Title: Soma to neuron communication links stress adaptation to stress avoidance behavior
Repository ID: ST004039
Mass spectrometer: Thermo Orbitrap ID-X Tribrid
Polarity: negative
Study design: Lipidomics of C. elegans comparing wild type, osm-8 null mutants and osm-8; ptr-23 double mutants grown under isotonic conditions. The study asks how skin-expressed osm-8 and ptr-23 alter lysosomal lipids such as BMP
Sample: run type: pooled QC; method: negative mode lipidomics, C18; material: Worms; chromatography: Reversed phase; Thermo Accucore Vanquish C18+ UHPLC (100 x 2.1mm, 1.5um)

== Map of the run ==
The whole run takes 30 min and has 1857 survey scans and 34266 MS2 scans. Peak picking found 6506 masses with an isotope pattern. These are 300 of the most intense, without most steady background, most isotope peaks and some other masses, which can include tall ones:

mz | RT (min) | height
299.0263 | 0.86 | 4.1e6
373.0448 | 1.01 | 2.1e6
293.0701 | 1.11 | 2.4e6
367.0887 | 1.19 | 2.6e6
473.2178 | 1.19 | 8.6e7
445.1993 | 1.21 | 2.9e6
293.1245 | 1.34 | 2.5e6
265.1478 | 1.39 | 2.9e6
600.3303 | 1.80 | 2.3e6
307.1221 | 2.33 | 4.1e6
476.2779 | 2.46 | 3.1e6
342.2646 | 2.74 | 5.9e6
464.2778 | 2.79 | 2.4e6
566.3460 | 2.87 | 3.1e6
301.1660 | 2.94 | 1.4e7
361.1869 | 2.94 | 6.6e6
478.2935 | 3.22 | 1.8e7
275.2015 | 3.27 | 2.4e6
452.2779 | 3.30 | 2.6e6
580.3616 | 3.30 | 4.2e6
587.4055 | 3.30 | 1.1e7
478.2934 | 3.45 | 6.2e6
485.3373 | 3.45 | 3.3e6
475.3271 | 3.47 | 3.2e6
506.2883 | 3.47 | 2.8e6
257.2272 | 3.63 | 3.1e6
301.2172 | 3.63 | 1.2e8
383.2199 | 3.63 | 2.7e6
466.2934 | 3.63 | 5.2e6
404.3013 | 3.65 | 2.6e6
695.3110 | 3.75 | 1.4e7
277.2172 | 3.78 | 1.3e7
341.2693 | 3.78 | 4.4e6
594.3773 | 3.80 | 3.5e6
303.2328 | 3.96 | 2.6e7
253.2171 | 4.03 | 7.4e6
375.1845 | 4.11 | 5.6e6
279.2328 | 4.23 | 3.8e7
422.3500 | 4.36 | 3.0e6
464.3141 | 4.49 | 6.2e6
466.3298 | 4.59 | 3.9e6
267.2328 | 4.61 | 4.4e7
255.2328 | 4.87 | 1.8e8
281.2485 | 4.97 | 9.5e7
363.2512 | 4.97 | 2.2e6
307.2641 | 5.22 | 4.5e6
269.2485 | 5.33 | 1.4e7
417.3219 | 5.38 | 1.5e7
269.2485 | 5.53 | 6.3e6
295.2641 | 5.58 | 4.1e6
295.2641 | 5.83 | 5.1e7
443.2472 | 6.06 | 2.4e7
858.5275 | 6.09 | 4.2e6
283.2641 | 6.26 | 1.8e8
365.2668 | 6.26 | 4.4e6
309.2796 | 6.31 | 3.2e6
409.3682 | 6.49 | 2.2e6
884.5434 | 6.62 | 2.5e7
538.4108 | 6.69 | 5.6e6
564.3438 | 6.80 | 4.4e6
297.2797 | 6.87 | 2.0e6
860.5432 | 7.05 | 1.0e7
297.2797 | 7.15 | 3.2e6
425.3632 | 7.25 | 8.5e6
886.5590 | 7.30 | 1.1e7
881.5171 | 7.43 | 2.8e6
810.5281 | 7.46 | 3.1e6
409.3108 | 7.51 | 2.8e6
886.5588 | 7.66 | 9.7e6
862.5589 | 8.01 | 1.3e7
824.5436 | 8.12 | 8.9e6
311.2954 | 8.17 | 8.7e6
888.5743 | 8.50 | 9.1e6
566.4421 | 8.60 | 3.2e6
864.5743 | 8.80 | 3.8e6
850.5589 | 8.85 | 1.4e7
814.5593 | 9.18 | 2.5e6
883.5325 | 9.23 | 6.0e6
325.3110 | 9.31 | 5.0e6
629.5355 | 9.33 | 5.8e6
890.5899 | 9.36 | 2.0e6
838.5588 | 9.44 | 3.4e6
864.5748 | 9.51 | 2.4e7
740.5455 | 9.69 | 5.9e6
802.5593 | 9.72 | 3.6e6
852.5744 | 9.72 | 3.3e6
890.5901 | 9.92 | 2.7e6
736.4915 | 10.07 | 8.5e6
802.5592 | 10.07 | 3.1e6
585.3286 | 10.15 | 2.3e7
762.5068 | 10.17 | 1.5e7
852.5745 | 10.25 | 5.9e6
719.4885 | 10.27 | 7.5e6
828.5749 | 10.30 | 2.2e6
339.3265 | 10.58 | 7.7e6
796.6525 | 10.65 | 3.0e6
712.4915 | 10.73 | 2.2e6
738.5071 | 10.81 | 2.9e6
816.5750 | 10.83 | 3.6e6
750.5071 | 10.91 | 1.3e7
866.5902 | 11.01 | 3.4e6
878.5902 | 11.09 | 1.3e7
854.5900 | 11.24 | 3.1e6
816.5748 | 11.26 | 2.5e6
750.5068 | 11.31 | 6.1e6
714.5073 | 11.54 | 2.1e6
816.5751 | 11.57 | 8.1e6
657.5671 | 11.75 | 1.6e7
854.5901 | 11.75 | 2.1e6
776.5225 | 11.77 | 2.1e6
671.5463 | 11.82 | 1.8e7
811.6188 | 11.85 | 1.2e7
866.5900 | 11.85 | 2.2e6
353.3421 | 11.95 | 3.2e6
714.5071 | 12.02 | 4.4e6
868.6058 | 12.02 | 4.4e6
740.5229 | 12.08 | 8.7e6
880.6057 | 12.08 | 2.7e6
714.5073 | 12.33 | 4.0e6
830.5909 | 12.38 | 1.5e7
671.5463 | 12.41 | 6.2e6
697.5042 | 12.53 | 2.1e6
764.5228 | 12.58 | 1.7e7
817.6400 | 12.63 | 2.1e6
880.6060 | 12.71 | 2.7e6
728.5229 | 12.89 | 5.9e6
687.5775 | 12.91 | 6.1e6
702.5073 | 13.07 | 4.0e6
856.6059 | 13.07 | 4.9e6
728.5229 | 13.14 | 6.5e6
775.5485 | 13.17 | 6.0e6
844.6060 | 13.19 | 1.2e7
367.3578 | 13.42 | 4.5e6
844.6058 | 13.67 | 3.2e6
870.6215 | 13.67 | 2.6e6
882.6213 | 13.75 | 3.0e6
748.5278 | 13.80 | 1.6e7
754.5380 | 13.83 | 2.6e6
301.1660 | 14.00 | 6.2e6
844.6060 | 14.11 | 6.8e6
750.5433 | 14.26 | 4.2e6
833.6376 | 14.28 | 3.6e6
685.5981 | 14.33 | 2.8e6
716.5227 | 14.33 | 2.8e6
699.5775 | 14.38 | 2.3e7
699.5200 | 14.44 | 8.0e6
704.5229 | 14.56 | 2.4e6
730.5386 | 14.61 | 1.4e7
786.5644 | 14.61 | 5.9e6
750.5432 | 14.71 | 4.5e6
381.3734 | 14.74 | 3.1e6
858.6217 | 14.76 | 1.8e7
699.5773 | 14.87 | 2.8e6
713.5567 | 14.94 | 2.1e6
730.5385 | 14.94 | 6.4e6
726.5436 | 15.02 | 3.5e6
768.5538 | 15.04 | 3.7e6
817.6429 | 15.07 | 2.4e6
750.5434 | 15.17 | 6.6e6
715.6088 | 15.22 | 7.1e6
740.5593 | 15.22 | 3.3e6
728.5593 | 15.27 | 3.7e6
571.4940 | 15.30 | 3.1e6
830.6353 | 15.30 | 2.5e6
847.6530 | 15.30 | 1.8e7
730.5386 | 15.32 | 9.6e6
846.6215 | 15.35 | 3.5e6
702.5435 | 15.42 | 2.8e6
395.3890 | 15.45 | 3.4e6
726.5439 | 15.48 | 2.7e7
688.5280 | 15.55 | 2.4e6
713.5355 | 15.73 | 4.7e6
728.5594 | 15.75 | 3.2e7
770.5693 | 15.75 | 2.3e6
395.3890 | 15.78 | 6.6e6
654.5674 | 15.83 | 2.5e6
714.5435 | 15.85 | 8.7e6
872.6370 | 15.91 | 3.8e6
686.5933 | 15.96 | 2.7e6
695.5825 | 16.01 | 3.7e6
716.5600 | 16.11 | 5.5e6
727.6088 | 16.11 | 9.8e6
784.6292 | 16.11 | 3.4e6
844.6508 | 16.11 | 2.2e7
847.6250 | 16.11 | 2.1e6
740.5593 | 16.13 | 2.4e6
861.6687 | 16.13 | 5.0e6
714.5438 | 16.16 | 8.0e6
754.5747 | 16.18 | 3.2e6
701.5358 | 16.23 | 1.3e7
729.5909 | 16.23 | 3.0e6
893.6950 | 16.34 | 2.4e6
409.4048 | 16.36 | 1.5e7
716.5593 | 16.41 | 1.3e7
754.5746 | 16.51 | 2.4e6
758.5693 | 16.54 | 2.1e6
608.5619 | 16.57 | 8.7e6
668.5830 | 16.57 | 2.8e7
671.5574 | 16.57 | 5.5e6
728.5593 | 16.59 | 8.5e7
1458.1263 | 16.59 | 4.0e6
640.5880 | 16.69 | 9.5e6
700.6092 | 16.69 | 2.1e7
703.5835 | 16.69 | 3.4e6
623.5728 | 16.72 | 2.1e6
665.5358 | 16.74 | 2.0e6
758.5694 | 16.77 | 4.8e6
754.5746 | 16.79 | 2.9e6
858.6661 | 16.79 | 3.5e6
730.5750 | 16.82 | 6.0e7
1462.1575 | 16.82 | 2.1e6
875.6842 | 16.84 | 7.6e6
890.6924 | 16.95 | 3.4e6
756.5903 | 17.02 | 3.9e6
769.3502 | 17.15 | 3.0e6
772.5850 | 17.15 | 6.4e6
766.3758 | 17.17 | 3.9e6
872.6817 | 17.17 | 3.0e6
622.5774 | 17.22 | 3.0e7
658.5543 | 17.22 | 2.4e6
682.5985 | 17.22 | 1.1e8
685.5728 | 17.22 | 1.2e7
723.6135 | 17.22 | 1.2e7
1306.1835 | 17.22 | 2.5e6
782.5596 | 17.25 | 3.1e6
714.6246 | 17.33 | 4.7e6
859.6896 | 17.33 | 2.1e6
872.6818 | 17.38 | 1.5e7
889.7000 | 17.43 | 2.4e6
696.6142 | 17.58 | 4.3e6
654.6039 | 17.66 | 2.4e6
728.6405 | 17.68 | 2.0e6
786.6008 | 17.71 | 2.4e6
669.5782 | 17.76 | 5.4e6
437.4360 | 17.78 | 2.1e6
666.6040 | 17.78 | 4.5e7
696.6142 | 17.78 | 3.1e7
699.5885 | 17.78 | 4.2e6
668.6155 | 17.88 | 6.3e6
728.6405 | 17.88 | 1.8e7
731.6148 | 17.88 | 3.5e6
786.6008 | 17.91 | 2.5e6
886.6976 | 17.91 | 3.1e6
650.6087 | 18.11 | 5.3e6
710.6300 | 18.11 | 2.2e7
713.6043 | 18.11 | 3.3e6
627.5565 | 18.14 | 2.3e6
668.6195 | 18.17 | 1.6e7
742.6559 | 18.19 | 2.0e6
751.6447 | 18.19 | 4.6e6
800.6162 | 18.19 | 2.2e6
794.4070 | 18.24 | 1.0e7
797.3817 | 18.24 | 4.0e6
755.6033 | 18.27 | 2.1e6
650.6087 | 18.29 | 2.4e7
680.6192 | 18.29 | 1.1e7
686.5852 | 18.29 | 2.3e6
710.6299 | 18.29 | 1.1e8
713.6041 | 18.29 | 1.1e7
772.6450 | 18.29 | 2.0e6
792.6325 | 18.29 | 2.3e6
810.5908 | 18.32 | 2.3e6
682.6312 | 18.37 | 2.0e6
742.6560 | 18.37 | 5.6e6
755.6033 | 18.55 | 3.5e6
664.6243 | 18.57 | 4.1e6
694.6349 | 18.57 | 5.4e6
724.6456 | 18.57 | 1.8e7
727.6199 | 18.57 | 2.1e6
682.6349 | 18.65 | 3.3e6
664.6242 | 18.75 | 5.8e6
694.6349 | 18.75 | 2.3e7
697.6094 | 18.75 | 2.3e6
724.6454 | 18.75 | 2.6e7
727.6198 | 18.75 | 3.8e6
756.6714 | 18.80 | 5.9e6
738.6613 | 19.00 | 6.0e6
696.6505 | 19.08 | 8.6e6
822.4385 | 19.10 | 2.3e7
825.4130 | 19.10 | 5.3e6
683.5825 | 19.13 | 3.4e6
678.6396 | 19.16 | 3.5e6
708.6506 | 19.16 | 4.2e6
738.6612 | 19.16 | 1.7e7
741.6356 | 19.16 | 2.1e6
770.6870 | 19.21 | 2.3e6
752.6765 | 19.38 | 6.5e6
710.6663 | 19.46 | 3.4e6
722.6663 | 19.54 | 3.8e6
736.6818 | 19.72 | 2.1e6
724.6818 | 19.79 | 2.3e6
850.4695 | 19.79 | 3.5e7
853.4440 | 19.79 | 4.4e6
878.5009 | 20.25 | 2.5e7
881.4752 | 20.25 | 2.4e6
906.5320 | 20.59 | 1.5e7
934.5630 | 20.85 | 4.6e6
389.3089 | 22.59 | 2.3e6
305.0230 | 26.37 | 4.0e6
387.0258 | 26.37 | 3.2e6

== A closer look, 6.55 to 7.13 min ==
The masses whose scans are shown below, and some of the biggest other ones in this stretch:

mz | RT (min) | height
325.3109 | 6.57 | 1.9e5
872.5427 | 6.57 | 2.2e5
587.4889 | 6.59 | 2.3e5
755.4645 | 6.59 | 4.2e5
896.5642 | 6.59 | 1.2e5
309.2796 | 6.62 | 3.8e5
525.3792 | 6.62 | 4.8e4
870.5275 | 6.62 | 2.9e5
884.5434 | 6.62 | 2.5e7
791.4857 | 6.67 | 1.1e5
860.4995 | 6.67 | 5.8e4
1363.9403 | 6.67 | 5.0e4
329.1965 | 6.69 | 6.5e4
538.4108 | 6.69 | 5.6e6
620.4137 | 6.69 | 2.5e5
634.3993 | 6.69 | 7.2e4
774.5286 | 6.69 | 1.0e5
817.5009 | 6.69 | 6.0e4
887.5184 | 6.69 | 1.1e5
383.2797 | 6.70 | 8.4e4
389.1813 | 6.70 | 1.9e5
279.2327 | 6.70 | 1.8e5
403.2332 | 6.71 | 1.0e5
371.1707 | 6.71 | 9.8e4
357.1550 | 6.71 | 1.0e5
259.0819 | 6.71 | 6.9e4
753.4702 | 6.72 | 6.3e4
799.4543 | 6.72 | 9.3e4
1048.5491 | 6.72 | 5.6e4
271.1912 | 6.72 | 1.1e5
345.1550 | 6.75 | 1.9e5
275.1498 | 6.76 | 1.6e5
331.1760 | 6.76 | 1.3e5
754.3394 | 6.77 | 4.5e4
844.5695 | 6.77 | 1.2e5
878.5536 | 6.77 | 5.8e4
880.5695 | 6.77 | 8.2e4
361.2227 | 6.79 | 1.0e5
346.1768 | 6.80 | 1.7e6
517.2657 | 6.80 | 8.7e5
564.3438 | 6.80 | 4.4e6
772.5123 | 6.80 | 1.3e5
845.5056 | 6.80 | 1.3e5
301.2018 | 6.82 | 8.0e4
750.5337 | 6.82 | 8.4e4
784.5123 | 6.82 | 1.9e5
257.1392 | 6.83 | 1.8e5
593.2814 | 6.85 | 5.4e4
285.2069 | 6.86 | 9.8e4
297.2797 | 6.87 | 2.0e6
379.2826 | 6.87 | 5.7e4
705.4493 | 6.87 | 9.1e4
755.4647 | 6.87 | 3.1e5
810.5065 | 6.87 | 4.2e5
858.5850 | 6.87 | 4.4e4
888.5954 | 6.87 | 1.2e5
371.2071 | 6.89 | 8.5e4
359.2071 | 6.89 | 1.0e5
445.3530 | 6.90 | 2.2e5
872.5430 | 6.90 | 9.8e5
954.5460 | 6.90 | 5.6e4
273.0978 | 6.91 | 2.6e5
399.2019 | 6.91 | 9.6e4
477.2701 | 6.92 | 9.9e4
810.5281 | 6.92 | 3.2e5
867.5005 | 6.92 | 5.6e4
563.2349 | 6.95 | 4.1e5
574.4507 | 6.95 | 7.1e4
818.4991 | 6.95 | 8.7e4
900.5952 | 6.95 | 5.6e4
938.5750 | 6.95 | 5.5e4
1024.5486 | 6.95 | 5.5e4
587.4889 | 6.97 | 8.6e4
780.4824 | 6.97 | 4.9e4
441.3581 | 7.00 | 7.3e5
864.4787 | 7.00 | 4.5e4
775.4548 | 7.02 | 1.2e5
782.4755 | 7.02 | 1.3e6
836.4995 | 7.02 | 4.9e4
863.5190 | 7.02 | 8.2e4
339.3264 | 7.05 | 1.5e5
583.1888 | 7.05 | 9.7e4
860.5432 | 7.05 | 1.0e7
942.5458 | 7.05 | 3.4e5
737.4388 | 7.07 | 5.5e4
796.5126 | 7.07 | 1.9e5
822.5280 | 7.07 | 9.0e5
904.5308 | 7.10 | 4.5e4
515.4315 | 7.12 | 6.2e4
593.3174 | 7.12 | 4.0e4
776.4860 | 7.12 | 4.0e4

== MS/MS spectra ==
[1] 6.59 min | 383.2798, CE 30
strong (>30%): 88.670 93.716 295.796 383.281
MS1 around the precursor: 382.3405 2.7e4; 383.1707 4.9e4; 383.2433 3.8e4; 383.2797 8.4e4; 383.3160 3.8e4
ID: Tentative composition C22H39O5-. A better scan would help confirm this. Some main peaks are unassigned, so the spectrum may be mixed. The spectrum may be mixed.

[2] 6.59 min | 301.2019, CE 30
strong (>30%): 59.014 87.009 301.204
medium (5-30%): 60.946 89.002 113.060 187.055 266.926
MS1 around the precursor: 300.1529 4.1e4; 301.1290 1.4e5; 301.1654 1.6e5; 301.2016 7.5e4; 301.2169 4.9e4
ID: Composition C16H29O5-; not identified further. A better scan would help confirm this. The spectrum may be mixed.
Assigned peaks: 301.204 C16H29O5- precursor; 113.060 C6H9O2- (C10H20O3 lost); 87.009 C3H3O3-; 59.014 C2H3O2-

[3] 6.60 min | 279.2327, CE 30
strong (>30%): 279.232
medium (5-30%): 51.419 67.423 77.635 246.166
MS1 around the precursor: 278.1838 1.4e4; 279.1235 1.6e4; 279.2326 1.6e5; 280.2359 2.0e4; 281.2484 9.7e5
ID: Composition C18H31O2-; not identified further. May be an in-source fragment.

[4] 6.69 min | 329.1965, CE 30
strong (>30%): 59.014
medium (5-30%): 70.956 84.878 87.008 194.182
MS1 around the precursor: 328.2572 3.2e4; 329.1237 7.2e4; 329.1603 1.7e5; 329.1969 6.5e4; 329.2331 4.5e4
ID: Composition C17H29O6-; not identified further.
Assigned peaks: 87.008 C3H3O3-; 59.014 C2H3O2-

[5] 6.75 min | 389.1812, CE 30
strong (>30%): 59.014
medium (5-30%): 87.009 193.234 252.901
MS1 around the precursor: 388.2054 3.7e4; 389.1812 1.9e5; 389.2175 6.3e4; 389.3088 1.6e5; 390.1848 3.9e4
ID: Composition C18H29O9-; not identified further.
Assigned peaks: 87.009 C3H3O3-; 59.014 C2H3O2-

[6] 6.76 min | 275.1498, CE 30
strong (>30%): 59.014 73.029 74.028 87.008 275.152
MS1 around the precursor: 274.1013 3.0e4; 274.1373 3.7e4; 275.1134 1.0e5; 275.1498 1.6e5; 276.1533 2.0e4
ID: Composition C13H23O6-; not identified further.
Assigned peaks: 275.152 C13H23O6- precursor; 87.008 C3H3O3- (C10H20O3 lost); 73.029 C3H5O2-; 59.014 C2H3O2-

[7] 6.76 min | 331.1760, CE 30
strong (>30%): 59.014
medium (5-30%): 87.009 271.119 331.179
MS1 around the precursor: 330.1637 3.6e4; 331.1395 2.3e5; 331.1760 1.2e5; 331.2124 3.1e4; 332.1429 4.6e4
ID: Composition C16H27O7-; not identified further.
Assigned peaks: 331.179 C16H27O7- precursor; 271.119 C13H19O6- (C3H8O lost); 87.009 C3H3O3-; 59.014 C2H3O2-

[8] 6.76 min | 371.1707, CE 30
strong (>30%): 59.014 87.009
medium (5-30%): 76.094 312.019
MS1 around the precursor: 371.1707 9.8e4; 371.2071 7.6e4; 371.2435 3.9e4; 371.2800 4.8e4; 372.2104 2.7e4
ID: Composition C18H27O8-; not identified further.
Assigned peaks: 87.009 C3H3O3-; 59.014 C2H3O2-

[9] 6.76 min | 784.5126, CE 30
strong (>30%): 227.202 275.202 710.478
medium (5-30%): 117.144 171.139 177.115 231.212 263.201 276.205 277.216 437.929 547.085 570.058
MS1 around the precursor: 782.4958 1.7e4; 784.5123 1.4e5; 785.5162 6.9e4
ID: Lipid: PC 14:0_18:4 (C40H72NO8P, [M+CH3COO]-).
Assigned peaks: 710.478 C39H69NO8P- (C3H6O2 lost); 277.216 C18H29O2-; 275.202 C18H27O2-; 263.201 C17H27O2-; 231.212 C17H27-; 227.202 C14H27O2-; 177.115 C11H15NO-•; 171.139 C10H19O2-

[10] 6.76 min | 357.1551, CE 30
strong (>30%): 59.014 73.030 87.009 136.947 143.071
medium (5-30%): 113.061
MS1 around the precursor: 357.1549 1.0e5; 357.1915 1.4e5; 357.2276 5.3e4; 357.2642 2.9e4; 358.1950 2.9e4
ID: Composition C17H25O8-; not identified further.
Assigned peaks: 143.071 C7H11O3-; 113.061 C6H9O2-; 87.009 C3H3O3-; 73.030 C3H5O2-; 59.014 C2H3O2-

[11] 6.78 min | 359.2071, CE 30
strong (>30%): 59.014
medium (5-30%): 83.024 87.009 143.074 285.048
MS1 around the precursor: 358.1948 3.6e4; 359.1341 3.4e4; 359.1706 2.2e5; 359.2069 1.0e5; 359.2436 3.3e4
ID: Composition C18H31O7-; not identified further.
Assigned peaks: 87.009 C3H3O3-; 59.014 C2H3O2-

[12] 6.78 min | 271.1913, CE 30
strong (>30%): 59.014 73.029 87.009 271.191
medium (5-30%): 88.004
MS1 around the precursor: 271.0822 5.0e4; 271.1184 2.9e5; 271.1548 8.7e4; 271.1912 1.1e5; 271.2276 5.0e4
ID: Composition C15H27O4-; not identified further.
Assigned peaks: 271.191 C15H27O4- precursor; 87.009 C3H3O3- (C12H24O lost); 73.029 C3H5O2- (C12H22O2 lost); 59.014 C2H3O2-

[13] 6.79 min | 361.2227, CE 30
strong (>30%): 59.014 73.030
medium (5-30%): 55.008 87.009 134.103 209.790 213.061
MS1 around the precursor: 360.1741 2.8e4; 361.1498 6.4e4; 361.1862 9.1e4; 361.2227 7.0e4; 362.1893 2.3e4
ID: Composition C18H33O7-; not identified further.
Assigned peaks: 87.009 C3H3O3-; 73.030 C3H5O2-; 59.014 C2H3O2-

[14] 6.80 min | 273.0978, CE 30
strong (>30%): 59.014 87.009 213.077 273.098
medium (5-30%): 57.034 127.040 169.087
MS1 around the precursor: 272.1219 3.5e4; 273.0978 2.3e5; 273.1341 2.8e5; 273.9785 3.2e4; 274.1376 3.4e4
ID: Composition C12H17O7-; not identified further.
Assigned peaks: 273.098 C12H17O7- precursor; 213.077 C10H13O5- (C2H4O2 lost); 169.087 C9H13O3- (C3H4O4 lost); 127.040 C6H7O3- (C6H10O4 lost); 87.009 C3H3O3- (C9H14O4 lost); 59.014 C2H3O2-; 57.034 C3H5O-

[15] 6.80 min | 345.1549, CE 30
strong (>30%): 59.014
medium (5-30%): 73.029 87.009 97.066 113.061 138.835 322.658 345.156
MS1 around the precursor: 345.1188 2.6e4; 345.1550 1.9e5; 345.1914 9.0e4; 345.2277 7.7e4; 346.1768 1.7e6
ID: Composition C16H25O8-; not identified further.
Assigned peaks: 345.156 C16H25O8- precursor; 113.061 C6H9O2-; 97.066 C6H9O-; 87.009 C3H3O3-; 73.029 C3H5O2-; 59.014 C2H3O2-

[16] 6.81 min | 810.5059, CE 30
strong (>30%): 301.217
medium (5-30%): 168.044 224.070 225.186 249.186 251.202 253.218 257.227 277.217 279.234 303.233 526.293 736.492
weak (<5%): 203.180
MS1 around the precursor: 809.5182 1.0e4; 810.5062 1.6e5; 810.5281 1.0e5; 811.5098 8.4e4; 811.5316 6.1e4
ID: Likely formula C47H74NO8P ([M-H]-, ion C47H73NO8P-). Likely class: Glycerophospholipids.
Assigned peaks: 526.293 C27H45NO7P-; 303.233 C20H31O2-; 301.217 C20H29O2-; 277.217 C18H29O2-; 257.227 C19H29-; 253.218 C16H29O2-; 251.202 C16H27O2-; 249.186 C16H25O2-; 225.186 C14H25O2-; 224.070 C7H15NO5P-; 203.180 C15H23-; 168.044 C4H11NO4P-

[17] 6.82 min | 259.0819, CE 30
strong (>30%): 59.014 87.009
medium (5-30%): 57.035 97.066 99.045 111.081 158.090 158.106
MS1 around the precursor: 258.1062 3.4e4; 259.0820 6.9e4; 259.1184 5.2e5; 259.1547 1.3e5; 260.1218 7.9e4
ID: Composition C11H15O7-; not identified further.
Assigned peaks: 111.081 C7H11O- (C4H4O6 lost); 99.045 C5H7O2- (C6H8O5 lost); 97.066 C6H9O- (C5H6O6 lost); 87.009 C3H3O3- (C8H12O4 lost); 59.014 C2H3O2-; 57.035 C3H5O-

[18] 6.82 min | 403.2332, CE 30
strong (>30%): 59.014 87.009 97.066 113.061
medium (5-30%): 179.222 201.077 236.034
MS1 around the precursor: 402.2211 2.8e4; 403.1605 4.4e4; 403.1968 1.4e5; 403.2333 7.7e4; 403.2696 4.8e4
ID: Composition C20H35O8-; not identified further.
Assigned peaks: 201.077 C9H13O5-; 113.061 C6H9O2-; 97.066 C6H9O-; 87.009 C3H3O3-; 59.014 C2H3O2-

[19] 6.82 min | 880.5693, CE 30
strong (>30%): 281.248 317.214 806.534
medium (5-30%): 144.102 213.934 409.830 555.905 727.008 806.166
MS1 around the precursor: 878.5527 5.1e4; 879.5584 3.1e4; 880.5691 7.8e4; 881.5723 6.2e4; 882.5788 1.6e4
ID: Tentative composition C48H83NO11P-.
Assigned peaks: 806.534 C45H77NO9P- (C3H6O2 lost); 281.248 C18H33O2-; 144.102 C7H14NO2-

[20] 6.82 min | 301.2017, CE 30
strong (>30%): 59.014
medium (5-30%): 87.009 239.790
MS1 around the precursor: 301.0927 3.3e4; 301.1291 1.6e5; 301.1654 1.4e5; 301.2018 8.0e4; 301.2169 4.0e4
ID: Composition C16H29O5-; not identified further.
Assigned peaks: 87.009 C3H3O3-; 59.014 C2H3O2-

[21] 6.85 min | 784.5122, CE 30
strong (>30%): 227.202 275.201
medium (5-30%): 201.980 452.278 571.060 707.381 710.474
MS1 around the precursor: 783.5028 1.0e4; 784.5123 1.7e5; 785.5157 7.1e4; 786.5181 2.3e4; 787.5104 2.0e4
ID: Fragments are those of a phosphatidylcholine. Mass fits PC 14:0_18:4, C40H72NO8P, as [M+CH3COO]-. Chain lengths come from the fragments; sn-positions and double-bond positions are open.
Assigned peaks: 452.278 C21H43NO7P-; 275.201 C18H27O2-; 227.202 C14H27O2-

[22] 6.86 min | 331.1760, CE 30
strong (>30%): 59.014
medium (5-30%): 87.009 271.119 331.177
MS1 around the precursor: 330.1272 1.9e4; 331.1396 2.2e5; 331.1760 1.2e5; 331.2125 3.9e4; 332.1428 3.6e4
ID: Composition C16H27O7-; not identified further.
Assigned peaks: 331.177 C16H27O7- precursor; 271.119 C13H19O6- (C3H8O lost); 87.009 C3H3O3-; 59.014 C2H3O2-

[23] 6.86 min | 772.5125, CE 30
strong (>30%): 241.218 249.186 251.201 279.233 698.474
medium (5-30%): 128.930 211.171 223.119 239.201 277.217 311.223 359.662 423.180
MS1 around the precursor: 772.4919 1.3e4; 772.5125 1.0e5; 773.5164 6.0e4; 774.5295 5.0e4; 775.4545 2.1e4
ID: Lipid: PC 31:3 (C39H72NO8P, [M+CH3COO]-).
Assigned peaks: 423.180 C18H32O9P-; 311.223 C18H31O4-; 279.233 C18H31O2-; 277.217 C18H29O2-; 251.201 C16H27O2-; 249.186 C16H25O2-; 239.201 C15H27O2-; 223.119 C9H19O6-; 211.171 C13H23O2-

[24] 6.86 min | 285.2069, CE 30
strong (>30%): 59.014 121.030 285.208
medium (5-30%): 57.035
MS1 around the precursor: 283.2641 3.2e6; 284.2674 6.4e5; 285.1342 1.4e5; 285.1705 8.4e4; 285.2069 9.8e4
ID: Composition C16H29O4-; not identified further.
Assigned peaks: 285.208 C16H29O4- precursor; 121.030 C7H5O2-; 59.014 C2H3O2-; 57.035 C3H5O-

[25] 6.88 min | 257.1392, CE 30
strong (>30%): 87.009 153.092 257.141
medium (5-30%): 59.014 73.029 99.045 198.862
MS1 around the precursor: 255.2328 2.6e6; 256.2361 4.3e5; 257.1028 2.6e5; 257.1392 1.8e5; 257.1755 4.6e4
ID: Composition C13H21O5-; not identified further.
Assigned peaks: 257.141 C13H21O5- precursor; 153.092 C9H13O2- (C4H8O3 lost); 99.045 C5H7O2- (C8H14O3 lost); 87.009 C3H3O3- (C10H18O2 lost); 73.029 C3H5O2- (C10H16O3 lost); 59.014 C2H3O2- (C11H18O3 lost)

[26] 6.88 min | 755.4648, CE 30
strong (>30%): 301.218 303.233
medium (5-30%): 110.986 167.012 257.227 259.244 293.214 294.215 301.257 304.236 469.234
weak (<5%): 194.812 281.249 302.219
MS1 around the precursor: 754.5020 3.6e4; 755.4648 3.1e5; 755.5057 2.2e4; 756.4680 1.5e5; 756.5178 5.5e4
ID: Likely formula C44H69O8P ([M-H]-, ion C44H68O8P-). Likely class: Glycerophospholipids.
Assigned peaks: 303.233 C20H31O2-; 301.218 C20H29O2-; 281.249 C18H33O2-; 257.227 C19H29-; 167.012 C4H8O5P-; 110.986 CH4O4P-
Chance of each structure for C44H69O8P [M-H]-: CCC=CCC=CCC=CCC=CCC=CCCCC(=O)OC(COC(=O)CCCC=CCC=CCC=CCC=CCCCCC)COP(=O)(O)OC (in silico): 0.15; other: 0.85

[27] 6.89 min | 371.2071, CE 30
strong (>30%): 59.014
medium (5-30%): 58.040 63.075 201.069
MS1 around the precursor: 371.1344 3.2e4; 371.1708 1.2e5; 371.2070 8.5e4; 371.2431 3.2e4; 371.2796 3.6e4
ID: Composition C19H31O7-; not identified further.
Assigned peaks: 59.014 C2H3O2-

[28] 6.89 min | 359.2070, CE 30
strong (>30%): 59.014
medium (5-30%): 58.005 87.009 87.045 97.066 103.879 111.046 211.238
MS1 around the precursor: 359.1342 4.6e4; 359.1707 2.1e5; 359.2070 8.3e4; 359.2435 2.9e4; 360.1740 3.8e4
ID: Composition C18H31O7-; not identified further.
Assigned peaks: 111.046 C6H7O2-; 97.066 C6H9O-; 87.045 C4H7O2-; 87.009 C3H3O3-; 59.014 C2H3O2-

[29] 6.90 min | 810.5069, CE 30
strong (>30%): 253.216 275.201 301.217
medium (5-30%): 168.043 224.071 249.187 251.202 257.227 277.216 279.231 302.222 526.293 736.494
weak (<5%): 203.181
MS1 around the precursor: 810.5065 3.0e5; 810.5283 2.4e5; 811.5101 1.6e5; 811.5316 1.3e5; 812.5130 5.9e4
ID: Likely formula C47H74NO8P ([M-H]-, ion C47H73NO8P-). Likely class: Glycerophospholipids.
Assigned peaks: 526.293 C27H45NO7P-; 301.217 C20H29O2-; 275.201 C18H27O2-; 257.227 C19H29-; 251.202 C16H27O2-; 249.187 C16H25O2-; 224.071 C14H10NO2-; 203.181 C15H23-; 168.043 C4H11NO4P-

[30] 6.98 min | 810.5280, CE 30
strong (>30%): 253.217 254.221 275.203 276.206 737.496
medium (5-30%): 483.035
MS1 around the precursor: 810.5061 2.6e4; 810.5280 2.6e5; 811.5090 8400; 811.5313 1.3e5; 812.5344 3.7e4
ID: Tentative composition C44H77NO10P-.

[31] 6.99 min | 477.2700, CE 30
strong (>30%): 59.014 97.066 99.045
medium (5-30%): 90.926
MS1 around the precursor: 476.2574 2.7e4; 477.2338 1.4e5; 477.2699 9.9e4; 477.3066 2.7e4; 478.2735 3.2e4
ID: Tentative composition C23H41O10-. The spectrum may be mixed.
Assigned peaks: 99.045 C5H7O2-; 97.066 C6H9O-; 59.014 C2H3O2-

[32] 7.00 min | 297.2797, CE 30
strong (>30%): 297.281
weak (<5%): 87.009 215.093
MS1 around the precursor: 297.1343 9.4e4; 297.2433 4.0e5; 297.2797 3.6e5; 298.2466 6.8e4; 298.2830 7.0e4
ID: Tentative composition C19H37O2-. The spectrum may be mixed.

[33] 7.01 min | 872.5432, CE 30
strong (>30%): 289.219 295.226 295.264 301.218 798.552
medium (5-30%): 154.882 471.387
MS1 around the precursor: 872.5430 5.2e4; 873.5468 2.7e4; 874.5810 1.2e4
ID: Tentative composition C49H79NO10P-. A better scan would help confirm this.

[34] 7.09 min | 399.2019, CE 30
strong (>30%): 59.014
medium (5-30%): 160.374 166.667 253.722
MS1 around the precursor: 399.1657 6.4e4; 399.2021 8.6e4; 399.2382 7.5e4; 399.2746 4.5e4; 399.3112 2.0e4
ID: Composition C20H31O8-; not identified further. A better scan would help confirm this. The spectrum may be mixed.
Assigned peaks: 59.014 C2H3O2-

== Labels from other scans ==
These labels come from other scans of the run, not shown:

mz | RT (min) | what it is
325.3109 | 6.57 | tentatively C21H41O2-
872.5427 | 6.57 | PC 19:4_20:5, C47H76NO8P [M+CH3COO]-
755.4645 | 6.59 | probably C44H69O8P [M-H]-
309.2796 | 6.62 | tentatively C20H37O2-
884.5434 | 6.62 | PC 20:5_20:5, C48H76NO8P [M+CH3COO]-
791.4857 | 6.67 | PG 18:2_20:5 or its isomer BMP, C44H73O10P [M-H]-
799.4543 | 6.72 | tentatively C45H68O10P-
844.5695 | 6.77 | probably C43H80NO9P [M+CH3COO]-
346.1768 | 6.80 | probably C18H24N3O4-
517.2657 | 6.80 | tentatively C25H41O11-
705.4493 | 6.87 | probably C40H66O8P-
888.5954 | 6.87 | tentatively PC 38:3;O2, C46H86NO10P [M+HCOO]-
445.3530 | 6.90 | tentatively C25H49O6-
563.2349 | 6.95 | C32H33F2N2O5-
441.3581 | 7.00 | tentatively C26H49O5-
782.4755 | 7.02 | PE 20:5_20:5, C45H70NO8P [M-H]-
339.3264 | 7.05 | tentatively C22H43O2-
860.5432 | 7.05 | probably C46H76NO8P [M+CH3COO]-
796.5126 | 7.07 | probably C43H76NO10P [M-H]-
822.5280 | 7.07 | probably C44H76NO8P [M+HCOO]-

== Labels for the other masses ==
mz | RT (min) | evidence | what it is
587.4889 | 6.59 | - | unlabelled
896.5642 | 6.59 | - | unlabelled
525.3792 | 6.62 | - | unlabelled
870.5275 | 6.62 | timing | probably [M+HCOO]- of the molecule that gives 884.5434 (PC 20:5_20:5)
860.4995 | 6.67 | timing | probably [M+Cl]- of the molecule that gives 884.5434 (PC 20:5_20:5)
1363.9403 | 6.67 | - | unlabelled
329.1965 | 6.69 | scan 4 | C17H29O6-
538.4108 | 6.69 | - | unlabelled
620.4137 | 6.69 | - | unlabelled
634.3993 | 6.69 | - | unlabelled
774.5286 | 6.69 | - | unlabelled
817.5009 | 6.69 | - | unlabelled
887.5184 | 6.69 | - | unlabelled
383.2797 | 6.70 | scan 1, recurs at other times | tentatively C22H39O5- (the spectrum may be mixed) (perhaps background, or a peak's tail)
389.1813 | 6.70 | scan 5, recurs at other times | C18H29O9- (perhaps background, or a peak's tail)
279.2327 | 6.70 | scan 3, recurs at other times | probably C18H31O2- (perhaps background, or a peak's tail)
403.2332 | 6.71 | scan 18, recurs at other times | C20H35O8- (perhaps background, or a peak's tail)
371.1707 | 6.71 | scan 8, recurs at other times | C18H27O8- (perhaps background, or a peak's tail)
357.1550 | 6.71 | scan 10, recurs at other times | C17H25O8- (perhaps background, or a peak's tail)
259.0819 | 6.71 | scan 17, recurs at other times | C11H15O7- (perhaps background, or a peak's tail)
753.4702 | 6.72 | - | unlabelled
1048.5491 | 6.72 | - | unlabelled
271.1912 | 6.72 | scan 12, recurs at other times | C15H27O4- (perhaps background, or a peak's tail)
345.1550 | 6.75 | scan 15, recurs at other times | C16H25O8- (perhaps background, or a peak's tail)
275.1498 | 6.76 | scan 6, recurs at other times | C13H23O6- (perhaps background, or a peak's tail)
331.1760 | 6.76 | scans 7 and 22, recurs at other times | C16H27O7- (perhaps background, or a peak's tail)
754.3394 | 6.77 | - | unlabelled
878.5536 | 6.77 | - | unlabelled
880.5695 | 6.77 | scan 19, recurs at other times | tentatively C48H83NO11P- (perhaps background, or a peak's tail)
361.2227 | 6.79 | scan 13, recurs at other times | C18H33O7- (perhaps background, or a peak's tail)
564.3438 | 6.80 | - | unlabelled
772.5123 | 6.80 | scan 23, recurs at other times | PC 31:3, C39H72NO8P [M+CH3COO]- (perhaps background, or a peak's tail)
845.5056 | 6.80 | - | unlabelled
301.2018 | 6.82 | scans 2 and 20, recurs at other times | probably C16H29O5- (the spectrum may be mixed) (perhaps background, or a peak's tail)
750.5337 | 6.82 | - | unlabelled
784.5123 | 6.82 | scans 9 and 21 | PC 14:0_18:4, C40H72NO8P [M+CH3COO]-
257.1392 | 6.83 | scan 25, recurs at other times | C13H21O5- (perhaps background, or a peak's tail)
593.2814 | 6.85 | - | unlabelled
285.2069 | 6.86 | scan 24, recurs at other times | C16H29O4- (perhaps background, or a peak's tail)
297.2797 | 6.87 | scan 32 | tentatively C19H37O2- (the spectrum may be mixed)
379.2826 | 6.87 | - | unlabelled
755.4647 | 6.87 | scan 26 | probably C44H69O8P [M-H]-
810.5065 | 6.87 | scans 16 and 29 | probably C47H74NO8P [M-H]-
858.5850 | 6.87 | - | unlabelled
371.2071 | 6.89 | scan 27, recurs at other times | C19H31O7- (perhaps background, or a peak's tail)
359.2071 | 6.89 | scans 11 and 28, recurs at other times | C18H31O7- (perhaps background, or a peak's tail)
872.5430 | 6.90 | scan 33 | tentatively C49H79NO10P-
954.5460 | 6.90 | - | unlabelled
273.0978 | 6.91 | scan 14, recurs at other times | C12H17O7- (perhaps background, or a peak's tail)
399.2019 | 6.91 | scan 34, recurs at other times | probably C20H31O8- (the spectrum may be mixed) (perhaps background, or a peak's tail)
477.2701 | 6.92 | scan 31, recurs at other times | tentatively C23H41O10- (the spectrum may be mixed) (perhaps background, or a peak's tail)
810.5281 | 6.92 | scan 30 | tentatively C44H77NO10P-
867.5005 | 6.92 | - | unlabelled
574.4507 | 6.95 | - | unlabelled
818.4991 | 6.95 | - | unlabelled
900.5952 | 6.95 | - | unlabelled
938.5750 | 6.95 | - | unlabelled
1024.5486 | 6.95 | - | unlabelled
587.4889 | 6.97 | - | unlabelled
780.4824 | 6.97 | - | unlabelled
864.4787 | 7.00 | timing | probably [M-H+CH3COONa]- of the molecule that gives 782.4755 (PE 20:5_20:5)
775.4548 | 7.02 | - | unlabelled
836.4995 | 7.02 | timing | probably [M+Cl]- of the molecule that gives 860.5432 (C46H76NO8P)
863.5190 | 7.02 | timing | probably [M+NO3]- of the molecule that gives 860.5432 (C46H76NO8P)
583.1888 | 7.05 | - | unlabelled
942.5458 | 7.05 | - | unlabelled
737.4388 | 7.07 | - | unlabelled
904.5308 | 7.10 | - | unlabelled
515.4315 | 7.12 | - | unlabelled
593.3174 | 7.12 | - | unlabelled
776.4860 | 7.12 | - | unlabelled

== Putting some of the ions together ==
- At 6.62 min, 3 masses probably come from one molecule, PC 20:5_20:5 (C48H76NO8P): 884.5434 [M+CH3COO]-, 870.5275 [M+HCOO]- and 860.4995 [M+Cl]-.
- At 7.02 min, 2 masses probably come from one molecule, PE 20:5_20:5 (C45H70NO8P): 782.4755 [M-H]- and 864.4787 [M-H+CH3COONa]-.
- At 7.05 min, 3 masses probably come from one molecule, C46H76NO8P: 860.5432 [M+CH3COO]-, 836.4995 [M+Cl]- and 863.5190 [M+NO3]-.